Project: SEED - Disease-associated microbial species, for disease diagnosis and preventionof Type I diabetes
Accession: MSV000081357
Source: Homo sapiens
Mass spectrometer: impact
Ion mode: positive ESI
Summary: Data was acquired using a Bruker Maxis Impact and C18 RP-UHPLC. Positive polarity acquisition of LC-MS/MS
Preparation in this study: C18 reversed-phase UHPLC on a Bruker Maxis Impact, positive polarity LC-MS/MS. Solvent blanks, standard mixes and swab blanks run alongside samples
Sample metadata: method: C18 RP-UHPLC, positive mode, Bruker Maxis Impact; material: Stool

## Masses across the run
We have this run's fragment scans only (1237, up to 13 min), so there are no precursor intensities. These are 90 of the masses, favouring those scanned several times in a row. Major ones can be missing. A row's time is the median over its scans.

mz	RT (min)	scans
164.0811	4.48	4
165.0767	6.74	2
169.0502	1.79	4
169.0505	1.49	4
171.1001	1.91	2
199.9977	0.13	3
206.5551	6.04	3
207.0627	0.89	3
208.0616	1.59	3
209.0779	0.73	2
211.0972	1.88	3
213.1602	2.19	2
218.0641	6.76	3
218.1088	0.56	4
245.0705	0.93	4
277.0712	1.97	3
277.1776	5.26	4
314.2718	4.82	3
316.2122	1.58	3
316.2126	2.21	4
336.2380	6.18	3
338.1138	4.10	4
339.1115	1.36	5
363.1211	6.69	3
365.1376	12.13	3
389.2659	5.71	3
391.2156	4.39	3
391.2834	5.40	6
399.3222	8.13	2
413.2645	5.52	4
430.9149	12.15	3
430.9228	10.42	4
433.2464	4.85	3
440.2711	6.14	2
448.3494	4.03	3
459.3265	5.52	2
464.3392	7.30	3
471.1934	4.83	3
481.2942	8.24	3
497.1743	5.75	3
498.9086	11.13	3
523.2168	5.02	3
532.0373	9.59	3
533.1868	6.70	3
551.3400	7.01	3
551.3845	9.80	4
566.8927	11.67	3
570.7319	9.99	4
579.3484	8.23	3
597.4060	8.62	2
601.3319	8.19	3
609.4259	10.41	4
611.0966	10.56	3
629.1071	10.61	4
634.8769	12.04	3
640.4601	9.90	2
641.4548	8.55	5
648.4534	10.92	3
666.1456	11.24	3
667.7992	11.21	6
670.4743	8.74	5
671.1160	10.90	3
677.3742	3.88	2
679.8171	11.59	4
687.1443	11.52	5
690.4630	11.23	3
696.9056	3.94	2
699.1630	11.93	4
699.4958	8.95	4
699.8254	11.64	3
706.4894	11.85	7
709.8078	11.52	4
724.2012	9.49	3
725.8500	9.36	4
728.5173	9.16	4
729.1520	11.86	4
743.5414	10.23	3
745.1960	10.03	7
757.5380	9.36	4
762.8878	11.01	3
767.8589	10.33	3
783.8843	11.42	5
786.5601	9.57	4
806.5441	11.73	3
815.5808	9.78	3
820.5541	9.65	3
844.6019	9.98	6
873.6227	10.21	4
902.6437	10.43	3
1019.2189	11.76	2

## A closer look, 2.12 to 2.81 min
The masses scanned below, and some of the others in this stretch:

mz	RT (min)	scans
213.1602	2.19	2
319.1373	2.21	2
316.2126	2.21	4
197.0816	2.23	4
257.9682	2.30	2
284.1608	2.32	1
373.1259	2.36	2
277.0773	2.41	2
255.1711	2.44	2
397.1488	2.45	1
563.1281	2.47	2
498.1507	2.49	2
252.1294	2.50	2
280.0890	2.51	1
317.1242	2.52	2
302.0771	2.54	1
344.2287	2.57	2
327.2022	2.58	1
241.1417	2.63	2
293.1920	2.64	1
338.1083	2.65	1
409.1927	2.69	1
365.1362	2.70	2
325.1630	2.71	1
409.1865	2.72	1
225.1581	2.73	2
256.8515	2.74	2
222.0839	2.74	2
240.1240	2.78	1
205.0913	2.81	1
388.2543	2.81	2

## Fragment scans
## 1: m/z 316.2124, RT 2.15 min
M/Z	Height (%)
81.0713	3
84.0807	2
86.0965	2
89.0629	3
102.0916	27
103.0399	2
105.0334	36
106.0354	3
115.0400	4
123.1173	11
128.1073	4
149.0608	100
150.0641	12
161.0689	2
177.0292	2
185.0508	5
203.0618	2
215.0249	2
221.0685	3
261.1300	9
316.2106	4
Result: Tentative composition C16H30NO5+. This scan alone may not settle the call.

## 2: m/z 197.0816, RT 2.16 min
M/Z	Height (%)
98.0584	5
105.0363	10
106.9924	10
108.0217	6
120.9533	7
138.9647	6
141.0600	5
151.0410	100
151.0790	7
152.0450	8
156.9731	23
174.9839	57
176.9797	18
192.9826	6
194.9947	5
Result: Losses from the precursor: C2H6O to 151.0410. Tentative composition C10H13O4+. Much of the strong signal is not assigned to this ion.

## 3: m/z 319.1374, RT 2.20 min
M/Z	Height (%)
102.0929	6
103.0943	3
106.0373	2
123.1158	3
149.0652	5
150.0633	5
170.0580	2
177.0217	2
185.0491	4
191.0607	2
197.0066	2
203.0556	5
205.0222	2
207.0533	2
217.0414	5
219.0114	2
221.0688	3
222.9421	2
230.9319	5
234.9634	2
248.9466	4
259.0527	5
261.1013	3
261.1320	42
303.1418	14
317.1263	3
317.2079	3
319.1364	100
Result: Tentative composition C12H24NaO8+. This scan alone may not settle the call.

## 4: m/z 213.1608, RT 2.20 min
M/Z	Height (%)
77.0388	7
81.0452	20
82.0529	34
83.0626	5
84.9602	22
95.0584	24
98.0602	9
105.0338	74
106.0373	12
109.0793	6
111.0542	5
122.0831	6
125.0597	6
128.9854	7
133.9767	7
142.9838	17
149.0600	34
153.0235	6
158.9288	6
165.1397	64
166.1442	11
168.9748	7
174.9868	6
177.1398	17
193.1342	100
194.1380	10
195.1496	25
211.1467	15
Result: Losses from the precursor: H2O to 195.1496, 2 H2O to 177.1398. Likely formula C11H20N2O2 ([M+H]+, ion C11H21N2O2+).

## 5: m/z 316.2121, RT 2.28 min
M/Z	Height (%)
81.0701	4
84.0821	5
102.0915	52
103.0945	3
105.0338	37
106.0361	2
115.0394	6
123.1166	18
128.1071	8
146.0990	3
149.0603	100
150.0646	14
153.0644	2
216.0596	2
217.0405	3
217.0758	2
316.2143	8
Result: Tentatively the lipid CAR 9:1;O (C16H29NO5, [M+H]+). This scan alone may not settle the call.

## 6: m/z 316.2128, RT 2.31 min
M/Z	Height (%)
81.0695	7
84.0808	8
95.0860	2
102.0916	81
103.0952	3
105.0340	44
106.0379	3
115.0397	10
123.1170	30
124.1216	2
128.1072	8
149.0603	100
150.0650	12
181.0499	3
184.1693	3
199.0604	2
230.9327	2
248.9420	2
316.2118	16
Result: Likely formula C16H29NO5 ([M+H]+, ion C16H30NO5+). Class: Fatty Acyls.
Possible structures for C16H29NO5 [M+H]+ (probability): COC(=O)CCC(=O)OCCN1C(C)(C)CC(O)CC1(C)C 0.21; COC(=O)CCC(=O)OC1CC(C)(C)N(CCO)C(C)(C)C1 (in silico) 0.06; something else 0.73

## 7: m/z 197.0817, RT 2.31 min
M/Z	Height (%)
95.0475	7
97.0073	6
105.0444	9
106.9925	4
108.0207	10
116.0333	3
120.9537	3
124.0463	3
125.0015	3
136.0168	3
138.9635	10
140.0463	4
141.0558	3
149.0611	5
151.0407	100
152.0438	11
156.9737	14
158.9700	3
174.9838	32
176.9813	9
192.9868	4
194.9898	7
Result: Losses from the precursor: C2H6O to 151.0407. Tentative composition C10H13O4+.
Possible structures for C10H12O4 [M+H]+ (probability): Ethyl vanillate, CCOC(=O)c1ccc(O)c(OC)c1 0.29; something else 0.71

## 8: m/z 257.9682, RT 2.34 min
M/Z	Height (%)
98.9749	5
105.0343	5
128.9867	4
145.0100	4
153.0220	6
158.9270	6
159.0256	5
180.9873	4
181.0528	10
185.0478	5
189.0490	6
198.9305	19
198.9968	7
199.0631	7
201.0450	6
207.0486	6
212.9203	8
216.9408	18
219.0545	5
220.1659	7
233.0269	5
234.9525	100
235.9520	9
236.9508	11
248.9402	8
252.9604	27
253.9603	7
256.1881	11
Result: Likely inorganic or metal-containing ion.

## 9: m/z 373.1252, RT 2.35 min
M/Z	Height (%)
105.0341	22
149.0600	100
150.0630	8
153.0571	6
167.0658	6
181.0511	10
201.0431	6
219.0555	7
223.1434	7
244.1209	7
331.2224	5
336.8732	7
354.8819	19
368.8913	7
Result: Formula candidates: C15H21N2O9+, score 0.15.

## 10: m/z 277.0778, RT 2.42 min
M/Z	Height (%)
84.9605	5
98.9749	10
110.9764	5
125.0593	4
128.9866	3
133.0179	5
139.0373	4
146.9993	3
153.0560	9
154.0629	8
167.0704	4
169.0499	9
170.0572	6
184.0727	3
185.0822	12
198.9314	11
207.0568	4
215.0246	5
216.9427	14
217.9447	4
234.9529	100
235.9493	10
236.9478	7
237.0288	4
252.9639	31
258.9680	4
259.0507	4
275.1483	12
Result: Tentative composition C12H13N4O2S+. This scan alone may not settle the call. Much of the strong signal is not assigned to this ion.

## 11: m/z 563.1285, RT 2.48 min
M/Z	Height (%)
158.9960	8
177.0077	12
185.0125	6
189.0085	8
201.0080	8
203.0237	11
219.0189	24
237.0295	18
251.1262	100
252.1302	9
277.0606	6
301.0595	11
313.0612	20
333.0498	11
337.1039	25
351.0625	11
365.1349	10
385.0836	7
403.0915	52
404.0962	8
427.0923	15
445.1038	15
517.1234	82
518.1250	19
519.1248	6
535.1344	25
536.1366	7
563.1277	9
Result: Losses from the precursor: CO to 535.1344, CH2O2 to 517.1234. Formula candidates: C28H23N2O11+, score 0.15.

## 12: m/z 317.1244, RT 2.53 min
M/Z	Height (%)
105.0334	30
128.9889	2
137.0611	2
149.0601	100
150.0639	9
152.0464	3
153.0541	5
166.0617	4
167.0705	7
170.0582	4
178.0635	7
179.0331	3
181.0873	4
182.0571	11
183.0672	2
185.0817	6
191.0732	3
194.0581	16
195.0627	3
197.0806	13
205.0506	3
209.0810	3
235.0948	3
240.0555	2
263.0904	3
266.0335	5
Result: Likely formula C14H20O8 ([M+H]+, ion C14H21O8+). This scan alone may not settle the call.

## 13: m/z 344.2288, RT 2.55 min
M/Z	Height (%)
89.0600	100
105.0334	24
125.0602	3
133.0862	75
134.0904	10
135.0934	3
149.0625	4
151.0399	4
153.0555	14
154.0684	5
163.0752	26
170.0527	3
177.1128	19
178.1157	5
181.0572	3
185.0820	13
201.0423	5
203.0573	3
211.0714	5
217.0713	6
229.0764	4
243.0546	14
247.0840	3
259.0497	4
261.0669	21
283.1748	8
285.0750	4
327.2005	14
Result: Losses from the precursor: NH3 to 327.2005. Likely heptaethylene glycol, OCCOCCOCCOCCOCCOCCOCCO (C14H30O8, [M+NH4]+).
Possible structures for C14H30O8 [M+NH4]+ (probability): heptaethylene glycol, OCCOCCOCCOCCOCCOCCOCCO 0.73; something else 0.27

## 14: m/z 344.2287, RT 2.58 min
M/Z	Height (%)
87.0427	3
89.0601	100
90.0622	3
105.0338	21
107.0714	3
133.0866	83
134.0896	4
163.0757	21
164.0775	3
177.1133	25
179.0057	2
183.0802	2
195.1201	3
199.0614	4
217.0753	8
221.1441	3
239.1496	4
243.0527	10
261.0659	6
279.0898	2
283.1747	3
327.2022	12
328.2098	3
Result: Fragments: 327.2022 C14H31O8+, 177.1133 C8H17O4+, 163.0757 C10H11O2+, 133.0866 C6H13O3+, 105.0338 C7H5O+, 89.0601 C4H9O2+. heptaethylene glycol, OCCOCCOCCOCCOCCOCCOCCO; C14H30O8, [M+NH4]+. No standard was run. Class: Organooxygen compounds.
Possible structures for C14H30O8 [M+NH4]+ (probability): heptaethylene glycol, OCCOCCOCCOCCOCCOCCOCCO 0.92; something else 0.08

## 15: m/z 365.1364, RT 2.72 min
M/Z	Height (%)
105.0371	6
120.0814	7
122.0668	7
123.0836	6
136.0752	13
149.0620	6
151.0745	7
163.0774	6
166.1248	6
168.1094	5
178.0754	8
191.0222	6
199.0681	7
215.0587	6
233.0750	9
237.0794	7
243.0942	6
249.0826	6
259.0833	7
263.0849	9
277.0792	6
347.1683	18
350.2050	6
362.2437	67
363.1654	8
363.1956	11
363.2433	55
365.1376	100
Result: Low-mass fragments fit 166.1248 C10H16NO+.

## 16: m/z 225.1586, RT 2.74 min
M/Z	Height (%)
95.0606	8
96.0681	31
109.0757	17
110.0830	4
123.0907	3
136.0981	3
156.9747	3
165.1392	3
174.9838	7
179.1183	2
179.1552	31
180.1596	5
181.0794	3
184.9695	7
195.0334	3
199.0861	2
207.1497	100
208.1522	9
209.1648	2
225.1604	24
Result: Likely formula C12H20N2O2 ([M+H]+, ion C12H21N2O2+). Class: Fatty Acyls.
Possible structures for C12H20N2O2 [M+H]+ (probability): 8-(1-methylimidazol-2-yl)octanoic acid, Cn1ccnc1CCCCCCCC(=O)O 0.50; something else 0.50

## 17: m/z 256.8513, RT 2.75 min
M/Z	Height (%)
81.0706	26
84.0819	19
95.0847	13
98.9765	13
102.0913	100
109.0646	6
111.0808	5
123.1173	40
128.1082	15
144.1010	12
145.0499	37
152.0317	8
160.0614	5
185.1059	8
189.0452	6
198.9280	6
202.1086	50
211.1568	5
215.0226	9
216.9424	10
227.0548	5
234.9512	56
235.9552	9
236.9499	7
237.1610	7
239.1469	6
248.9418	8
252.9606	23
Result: No annotation.

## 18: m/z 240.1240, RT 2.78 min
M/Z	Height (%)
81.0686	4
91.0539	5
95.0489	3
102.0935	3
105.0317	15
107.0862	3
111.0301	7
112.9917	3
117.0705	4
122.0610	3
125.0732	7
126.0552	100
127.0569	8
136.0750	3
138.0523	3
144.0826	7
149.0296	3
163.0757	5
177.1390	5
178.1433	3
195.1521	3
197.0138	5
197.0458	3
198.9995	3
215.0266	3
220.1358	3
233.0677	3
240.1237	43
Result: Tentative composition C12H18NO4+. This scan alone may not settle the call.

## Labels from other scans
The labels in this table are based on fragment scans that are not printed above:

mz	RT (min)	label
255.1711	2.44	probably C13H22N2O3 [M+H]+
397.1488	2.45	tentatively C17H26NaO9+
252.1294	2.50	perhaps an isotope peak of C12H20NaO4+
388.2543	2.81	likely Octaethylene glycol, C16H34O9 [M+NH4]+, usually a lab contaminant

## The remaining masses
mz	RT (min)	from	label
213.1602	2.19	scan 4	probably C11H20N2O2 [M+H]+
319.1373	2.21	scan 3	tentatively C12H24NaO8+
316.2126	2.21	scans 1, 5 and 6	tentatively CAR 9:1;O, C16H29NO5 [M+H]+
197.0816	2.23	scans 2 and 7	tentatively C10H13O4+ (the spectrum may be mixed)
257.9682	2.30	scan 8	probably an inorganic or metal-containing ion
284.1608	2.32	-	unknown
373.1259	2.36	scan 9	unknown
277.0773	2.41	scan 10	tentatively C12H13N4O2S+ (the spectrum may be mixed)
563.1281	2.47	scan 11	unknown
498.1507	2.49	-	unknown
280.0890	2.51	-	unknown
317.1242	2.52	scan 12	probably C14H20O8 [M+H]+
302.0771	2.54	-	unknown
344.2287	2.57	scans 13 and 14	likely heptaethylene glycol, C14H30O8 [M+NH4]+, usually a lab contaminant
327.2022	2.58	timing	probably [M+H]+ of the molecule that gives 344.2287 (likely heptaethylene glycol), usually a lab contaminant
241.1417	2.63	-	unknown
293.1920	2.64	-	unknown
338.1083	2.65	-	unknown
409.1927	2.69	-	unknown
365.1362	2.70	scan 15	unknown
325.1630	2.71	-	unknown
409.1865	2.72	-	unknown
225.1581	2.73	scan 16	probably C12H20N2O2 [M+H]+
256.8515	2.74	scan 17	unknown
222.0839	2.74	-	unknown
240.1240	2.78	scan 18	tentatively C12H18NO4+
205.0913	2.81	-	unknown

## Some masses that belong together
- At 2.57 min, 2 masses probably come from one molecule, likely heptaethylene glycol (C14H30O8), usually a lab contaminant: 344.2287 [M+NH4]+ and 327.2022 [M+H]+.